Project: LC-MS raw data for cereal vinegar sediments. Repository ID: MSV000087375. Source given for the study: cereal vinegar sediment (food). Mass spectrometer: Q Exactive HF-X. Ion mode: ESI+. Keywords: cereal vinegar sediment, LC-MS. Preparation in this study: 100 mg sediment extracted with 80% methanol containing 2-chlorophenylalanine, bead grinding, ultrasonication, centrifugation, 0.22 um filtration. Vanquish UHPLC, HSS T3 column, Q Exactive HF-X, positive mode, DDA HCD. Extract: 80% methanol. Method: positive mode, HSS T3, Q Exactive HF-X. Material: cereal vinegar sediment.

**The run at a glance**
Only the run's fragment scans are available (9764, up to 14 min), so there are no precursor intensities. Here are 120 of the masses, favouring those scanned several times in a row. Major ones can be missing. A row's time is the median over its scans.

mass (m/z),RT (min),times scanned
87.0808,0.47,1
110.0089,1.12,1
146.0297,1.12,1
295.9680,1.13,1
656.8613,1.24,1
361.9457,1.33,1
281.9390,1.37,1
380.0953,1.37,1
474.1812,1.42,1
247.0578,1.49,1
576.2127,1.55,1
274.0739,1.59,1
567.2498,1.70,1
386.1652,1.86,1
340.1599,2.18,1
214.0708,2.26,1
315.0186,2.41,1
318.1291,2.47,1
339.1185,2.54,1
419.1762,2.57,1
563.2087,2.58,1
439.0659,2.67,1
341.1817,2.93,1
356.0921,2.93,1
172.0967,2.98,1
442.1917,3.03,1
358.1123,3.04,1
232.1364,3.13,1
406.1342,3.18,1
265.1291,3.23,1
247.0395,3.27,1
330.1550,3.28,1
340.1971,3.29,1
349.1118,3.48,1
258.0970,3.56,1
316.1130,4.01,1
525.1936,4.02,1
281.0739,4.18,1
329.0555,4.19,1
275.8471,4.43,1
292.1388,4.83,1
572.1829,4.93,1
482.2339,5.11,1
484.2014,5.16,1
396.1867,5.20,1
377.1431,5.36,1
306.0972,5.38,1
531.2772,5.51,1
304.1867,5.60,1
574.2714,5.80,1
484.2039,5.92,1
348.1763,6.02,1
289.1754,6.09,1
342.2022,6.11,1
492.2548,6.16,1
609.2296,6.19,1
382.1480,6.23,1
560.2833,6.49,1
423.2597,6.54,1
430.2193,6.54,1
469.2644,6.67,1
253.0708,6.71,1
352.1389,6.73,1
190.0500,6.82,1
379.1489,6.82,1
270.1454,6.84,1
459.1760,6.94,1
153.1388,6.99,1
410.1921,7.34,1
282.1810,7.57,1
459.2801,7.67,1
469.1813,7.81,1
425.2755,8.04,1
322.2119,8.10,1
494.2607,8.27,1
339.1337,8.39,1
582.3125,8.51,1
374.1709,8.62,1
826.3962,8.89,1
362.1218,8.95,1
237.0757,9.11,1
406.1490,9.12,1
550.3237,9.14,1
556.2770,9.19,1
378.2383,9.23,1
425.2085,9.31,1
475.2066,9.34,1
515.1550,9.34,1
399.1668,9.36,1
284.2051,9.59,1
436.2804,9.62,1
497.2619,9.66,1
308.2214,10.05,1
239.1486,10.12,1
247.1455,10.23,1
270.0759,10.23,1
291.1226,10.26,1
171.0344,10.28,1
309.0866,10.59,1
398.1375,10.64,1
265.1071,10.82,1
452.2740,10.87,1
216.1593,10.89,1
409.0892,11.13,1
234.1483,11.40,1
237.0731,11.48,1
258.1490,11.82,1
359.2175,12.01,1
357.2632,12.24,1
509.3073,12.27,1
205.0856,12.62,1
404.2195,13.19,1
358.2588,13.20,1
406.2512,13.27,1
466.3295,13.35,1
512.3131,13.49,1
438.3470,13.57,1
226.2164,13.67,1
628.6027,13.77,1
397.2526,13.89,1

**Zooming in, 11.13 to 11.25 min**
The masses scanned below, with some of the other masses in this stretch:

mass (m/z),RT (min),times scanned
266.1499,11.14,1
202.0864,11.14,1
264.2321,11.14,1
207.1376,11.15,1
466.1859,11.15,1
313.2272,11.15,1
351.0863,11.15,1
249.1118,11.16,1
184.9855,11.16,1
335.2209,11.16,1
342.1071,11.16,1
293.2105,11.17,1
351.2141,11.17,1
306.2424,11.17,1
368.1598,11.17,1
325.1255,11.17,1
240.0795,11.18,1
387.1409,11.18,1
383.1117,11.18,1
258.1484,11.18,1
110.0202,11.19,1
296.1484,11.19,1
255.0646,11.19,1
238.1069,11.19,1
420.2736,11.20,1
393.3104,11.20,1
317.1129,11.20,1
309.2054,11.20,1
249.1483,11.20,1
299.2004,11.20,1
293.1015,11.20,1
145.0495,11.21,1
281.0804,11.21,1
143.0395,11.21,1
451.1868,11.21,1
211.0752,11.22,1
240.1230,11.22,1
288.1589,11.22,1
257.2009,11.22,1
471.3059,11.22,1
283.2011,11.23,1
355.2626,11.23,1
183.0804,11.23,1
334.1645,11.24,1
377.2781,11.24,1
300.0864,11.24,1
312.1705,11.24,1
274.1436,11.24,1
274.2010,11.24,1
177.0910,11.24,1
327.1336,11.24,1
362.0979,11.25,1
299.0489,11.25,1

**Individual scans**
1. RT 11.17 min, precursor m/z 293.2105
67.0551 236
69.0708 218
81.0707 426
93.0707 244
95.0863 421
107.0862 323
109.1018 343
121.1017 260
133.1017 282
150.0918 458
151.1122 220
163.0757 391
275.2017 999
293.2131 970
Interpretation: Assigned product ions: 275.2017 C18H27O2+, 163.0757 C10H11O2+, 109.1018 C8H13+, 107.0862 C8H11+, 95.0863 C7H11+, 81.0707 C6H9+. The ion is C18H29O3+. Estimated probability 0.99.

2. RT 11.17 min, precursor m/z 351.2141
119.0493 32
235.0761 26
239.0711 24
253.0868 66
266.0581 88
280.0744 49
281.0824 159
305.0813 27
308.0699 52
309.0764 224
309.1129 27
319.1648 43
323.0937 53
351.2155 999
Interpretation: Ion formula probably C18H32NaO5+. This spectrum alone may not be enough to confirm it.

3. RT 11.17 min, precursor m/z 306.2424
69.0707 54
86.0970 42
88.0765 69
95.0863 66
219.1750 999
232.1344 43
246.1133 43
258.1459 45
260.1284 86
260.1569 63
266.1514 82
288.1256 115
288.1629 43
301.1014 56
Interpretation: Assigned product ions: 219.1750 C15H23O+, 95.0863 C7H11+, 88.0765 C4H10NO+, 69.0707 C5H9+. The ion is C19H32NO2+. Estimated probability 0.98. Likely class: Benzene and substituted derivatives.

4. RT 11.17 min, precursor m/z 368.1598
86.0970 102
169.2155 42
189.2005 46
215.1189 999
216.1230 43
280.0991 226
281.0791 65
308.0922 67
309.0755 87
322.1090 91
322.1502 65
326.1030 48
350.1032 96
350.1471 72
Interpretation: The ion is C20H22N3O4+. This ion alone may not settle the call. Estimated probability 0.93.

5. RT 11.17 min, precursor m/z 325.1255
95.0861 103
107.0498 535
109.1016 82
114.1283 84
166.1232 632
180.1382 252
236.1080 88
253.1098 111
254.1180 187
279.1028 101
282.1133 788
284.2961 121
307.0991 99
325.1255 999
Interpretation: Fragments with one fitting formula: 114.1283 C7H16N+, 109.1016 C8H13+, 107.0498 C7H7O+, 95.0861 C7H11+.

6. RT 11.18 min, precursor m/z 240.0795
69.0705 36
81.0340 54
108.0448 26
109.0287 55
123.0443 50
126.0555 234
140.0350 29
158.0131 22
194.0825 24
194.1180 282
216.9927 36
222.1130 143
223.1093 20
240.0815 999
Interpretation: Fragments with one fitting formula: 126.0555 C6H8NO2+, 123.0443 C7H7O2+, 109.0287 C6H5O2+, 81.0340 C5H5O+, 69.0705 C5H9+.

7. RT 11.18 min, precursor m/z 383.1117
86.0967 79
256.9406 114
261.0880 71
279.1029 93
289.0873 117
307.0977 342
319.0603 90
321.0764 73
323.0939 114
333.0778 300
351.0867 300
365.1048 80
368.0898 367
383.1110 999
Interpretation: Losses from the precursor: CH4O to 351.0867. Fragments with one fitting formula: 86.0967 C5H12N+. Often a marker: 86.0967 (leucine or isoleucine immonium); isomers are possible. Ranked ion formulas (unconfirmed): C16H20ClN4O5+ 0.12.

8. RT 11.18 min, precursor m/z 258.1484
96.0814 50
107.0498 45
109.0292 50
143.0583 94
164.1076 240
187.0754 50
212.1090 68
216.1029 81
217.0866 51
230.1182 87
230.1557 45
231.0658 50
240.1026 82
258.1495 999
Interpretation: Losses from the precursor: CO to 230.1557, C2H4 to 230.1182, C3H6 to 216.1029. Assigned ions: 230.1182 C14H16NO2+, 164.1076 C10H14NO+. Ion formula probably C16H20NO2+. Estimated probability 0.89.

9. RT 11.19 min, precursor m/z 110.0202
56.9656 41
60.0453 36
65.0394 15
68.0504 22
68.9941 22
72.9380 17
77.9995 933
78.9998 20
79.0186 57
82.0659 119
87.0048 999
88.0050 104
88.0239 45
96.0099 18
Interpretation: Unknown.

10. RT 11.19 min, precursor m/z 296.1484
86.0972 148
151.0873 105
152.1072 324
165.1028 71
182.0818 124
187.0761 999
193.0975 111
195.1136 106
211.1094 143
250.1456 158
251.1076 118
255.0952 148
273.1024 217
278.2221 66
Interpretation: Fragments: 250.1456 C14H20NO3+, 187.0761 C12H11O2+, 152.1072 C9H14NO+. Ion formula probably C15H22NO5+. Estimated probability 0.80.

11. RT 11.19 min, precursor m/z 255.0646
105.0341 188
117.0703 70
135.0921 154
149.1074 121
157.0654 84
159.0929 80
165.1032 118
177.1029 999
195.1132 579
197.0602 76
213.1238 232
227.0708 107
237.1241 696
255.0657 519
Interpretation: Losses from the precursor: CO to 227.0708. Ion formula probably C15H11O4+. This ion alone may not settle the call. Much of the strong signal is not assigned to this ion.

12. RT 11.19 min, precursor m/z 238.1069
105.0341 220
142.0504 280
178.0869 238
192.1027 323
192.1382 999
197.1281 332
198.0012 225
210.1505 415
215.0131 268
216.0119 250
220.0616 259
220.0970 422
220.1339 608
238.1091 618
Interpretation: Losses from the precursor: H2O to 220.0970, CH2O2 to 192.1027, C2H4O2 to 178.0869. Ion formula probably C12H16NO4+.

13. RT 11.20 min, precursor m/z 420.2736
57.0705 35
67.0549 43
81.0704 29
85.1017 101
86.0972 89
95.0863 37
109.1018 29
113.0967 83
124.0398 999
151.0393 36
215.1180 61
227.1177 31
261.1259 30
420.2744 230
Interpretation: Fragments with one fitting formula: 124.0398 C6H6NO2+, 113.0967 C7H13O+, 86.0972 C5H12N+, 85.1017 C6H13+.

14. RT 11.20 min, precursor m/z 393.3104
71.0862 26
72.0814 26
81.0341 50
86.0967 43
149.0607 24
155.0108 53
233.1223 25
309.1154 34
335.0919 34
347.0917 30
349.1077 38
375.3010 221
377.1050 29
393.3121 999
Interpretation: Losses from the precursor: H2O to 375.3010. Fragment formulas: 375.3010 C23H39N2O2+, 86.0967 C5H12N+, 81.0341 C5H5O+. Ion formula probably C23H41N2O3+. Estimated probability 0.75.

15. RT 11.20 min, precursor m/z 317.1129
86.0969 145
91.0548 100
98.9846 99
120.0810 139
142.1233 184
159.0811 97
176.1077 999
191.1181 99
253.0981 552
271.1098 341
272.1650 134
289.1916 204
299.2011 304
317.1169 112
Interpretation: Fragments: 271.1098 C15H15N2O3+, 253.0981 C15H13N2O2+, 176.1077 C11H14NO+, 120.0810 C8H10N+. Likely formula C16H16N2O5 ([M+H]+, ion C16H17N2O5+). Estimated probability 0.82.

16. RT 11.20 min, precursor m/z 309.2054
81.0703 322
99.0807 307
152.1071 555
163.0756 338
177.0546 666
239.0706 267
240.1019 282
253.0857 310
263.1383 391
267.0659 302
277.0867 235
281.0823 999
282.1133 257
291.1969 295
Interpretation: Losses from the precursor: H2O to 291.1969. Assigned product ions: 291.1969 C18H27O3+, 163.0756 C10H11O2+, 99.0807 C6H11O+, 81.0703 C6H9+. Ion formula probably C18H29O4+.

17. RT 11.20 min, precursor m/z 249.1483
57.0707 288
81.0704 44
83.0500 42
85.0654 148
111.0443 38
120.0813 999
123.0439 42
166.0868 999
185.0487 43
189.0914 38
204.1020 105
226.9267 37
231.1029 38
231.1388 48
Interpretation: Fragments with one fitting formula: 85.0654 C5H9O+.

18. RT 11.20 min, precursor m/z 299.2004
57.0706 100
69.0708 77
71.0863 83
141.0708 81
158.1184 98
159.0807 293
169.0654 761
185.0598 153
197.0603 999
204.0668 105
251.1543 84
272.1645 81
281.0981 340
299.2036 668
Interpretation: Fragments with one fitting formula: 141.0708 C11H9+, 71.0863 C5H11+, 57.0706 C4H9+.

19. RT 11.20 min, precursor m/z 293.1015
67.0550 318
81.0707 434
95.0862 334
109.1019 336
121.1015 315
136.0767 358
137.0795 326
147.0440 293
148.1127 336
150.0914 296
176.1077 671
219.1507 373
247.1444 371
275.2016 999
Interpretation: Losses from the precursor: C6H10O4 to 147.0440. Fragments with one fitting formula: 136.0767 C8H10NO+, 109.1019 C8H13+, 95.0862 C7H11+, 81.0707 C6H9+, 67.0550 C5H7+. Often a marker: 136.0767 (tyrosine immonium); isomers are possible.

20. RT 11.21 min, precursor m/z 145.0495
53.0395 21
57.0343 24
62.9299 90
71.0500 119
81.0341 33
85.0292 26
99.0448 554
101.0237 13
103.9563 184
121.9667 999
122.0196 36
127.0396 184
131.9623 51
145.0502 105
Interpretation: Losses from the precursor: H2O to 127.0396, CH2O2 to 99.0448, C2H2O3 to 71.0500. The ion is C6H9O4+. Much of the strong signal is not assigned to this ion.

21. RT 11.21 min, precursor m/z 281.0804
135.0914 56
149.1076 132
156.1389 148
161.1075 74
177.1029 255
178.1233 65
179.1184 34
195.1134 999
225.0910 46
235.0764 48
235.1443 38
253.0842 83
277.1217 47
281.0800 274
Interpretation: Fragments with one fitting formula: 161.1075 C10H13N2+, 149.1076 C9H13N2+.

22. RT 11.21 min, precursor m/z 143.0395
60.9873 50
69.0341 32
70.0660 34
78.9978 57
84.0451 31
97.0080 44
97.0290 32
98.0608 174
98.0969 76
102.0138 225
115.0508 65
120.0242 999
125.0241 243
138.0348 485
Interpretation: Fragments with one fitting formula: 98.0608 C5H8NO+.

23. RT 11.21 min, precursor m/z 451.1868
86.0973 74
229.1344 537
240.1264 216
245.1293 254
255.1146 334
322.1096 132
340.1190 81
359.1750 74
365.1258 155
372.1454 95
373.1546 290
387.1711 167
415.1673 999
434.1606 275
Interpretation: Assigned product ions: 415.1673 C25H23N2O4+, 229.1344 C14H17N2O+. The ion is C25H27N2O6+. Estimated probability 0.96.

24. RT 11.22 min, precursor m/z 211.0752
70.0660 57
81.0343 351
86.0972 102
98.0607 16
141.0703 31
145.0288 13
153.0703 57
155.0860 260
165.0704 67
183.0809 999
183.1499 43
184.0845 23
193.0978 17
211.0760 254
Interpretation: The ion is best explained as C14H11O2+.

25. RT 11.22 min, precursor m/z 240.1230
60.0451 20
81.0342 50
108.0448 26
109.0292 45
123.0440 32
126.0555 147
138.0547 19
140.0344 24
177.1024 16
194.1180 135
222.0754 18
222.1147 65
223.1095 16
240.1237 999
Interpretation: Losses from the precursor: H2O to 222.1147, CH2O2 to 194.1180. Peaks explained: 194.1180 C11H16NO2+, 126.0555 C6H8NO2+, 81.0342 C5H5O+. Likely formula C12H17NO4 ([M+H]+, ion C12H18NO4+). Estimated probability 0.89.

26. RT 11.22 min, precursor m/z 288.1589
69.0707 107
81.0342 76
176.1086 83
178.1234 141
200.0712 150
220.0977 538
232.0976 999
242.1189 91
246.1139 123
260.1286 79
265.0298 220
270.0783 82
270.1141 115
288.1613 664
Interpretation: The ion is C17H22NO3+. May be an in-source fragment. Estimated probability 0.97.

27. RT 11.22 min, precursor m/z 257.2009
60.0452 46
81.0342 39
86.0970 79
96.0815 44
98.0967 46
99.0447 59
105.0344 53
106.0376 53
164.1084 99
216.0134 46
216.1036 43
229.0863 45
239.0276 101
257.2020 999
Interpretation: Fragments with one fitting formula: 98.0967 C6H12N+, 96.0815 C6H10N+, 86.0970 C5H12N+. Often a marker: 86.0970 (leucine or isoleucine immonium); isomers are possible.

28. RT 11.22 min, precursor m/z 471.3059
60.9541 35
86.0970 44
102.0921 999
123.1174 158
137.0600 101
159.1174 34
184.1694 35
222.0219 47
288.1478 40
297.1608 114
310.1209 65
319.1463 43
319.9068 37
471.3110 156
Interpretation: Assigned product ions: 137.0600 C8H9O2+, 123.1174 C9H15+, 102.0921 C5H12NO+, 86.0970 C5H12N+. Likely formula C24H42N2O7 ([M+H]+, ion C24H43N2O7+). Estimated probability 0.75.

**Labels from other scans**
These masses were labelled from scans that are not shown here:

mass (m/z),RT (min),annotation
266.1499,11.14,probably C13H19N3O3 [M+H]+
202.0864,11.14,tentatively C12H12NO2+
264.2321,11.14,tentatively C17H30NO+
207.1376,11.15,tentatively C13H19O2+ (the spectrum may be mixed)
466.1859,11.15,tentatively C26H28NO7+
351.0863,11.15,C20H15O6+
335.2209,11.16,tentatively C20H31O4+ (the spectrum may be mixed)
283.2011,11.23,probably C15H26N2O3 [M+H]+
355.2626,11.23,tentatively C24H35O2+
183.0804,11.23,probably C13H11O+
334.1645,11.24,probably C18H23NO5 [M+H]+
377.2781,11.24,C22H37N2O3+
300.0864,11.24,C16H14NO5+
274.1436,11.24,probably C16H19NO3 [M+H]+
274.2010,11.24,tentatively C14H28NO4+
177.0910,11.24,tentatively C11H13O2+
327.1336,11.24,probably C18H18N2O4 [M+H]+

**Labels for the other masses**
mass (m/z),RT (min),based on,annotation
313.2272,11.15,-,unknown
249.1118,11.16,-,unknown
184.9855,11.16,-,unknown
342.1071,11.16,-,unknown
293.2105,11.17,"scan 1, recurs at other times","C18H29O3+ (perhaps background, or a peak's tail)"
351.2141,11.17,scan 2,tentatively C18H32NaO5+
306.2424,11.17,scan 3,C19H32NO2+
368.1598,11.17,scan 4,probably C20H22N3O4+
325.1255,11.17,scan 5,unknown
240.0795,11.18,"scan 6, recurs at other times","unknown (perhaps background, or a peak's tail)"
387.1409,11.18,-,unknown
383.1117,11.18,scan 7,unknown
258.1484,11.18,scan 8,tentatively C16H20NO2+
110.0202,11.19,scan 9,unknown
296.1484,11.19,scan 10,tentatively C15H22NO5+
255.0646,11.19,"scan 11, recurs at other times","tentatively C15H11O4+ (the spectrum may be mixed) (perhaps background, or a peak's tail)"
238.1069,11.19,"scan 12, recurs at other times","tentatively C12H16NO4+ (perhaps background, or a peak's tail)"
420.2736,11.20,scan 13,unknown
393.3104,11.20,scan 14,tentatively C23H41N2O3+
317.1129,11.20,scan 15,probably C16H16N2O5 [M+H]+
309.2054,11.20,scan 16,tentatively C18H29O4+
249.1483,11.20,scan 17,unknown
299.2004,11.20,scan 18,unknown
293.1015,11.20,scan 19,unknown
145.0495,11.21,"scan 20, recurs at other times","probably C6H9O4+ (the spectrum may be mixed) (perhaps background, or a peak's tail)"
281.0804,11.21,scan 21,unknown
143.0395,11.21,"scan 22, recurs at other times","unknown (perhaps background, or a peak's tail)"
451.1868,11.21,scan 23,C25H27N2O6+
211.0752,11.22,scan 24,C14H11O2+
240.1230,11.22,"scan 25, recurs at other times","probably C12H17NO4 [M+H]+ (perhaps background, or a peak's tail)"
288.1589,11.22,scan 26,probably C17H22NO3+
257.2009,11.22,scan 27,unknown
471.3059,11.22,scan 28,probably C24H42N2O7 [M+H]+
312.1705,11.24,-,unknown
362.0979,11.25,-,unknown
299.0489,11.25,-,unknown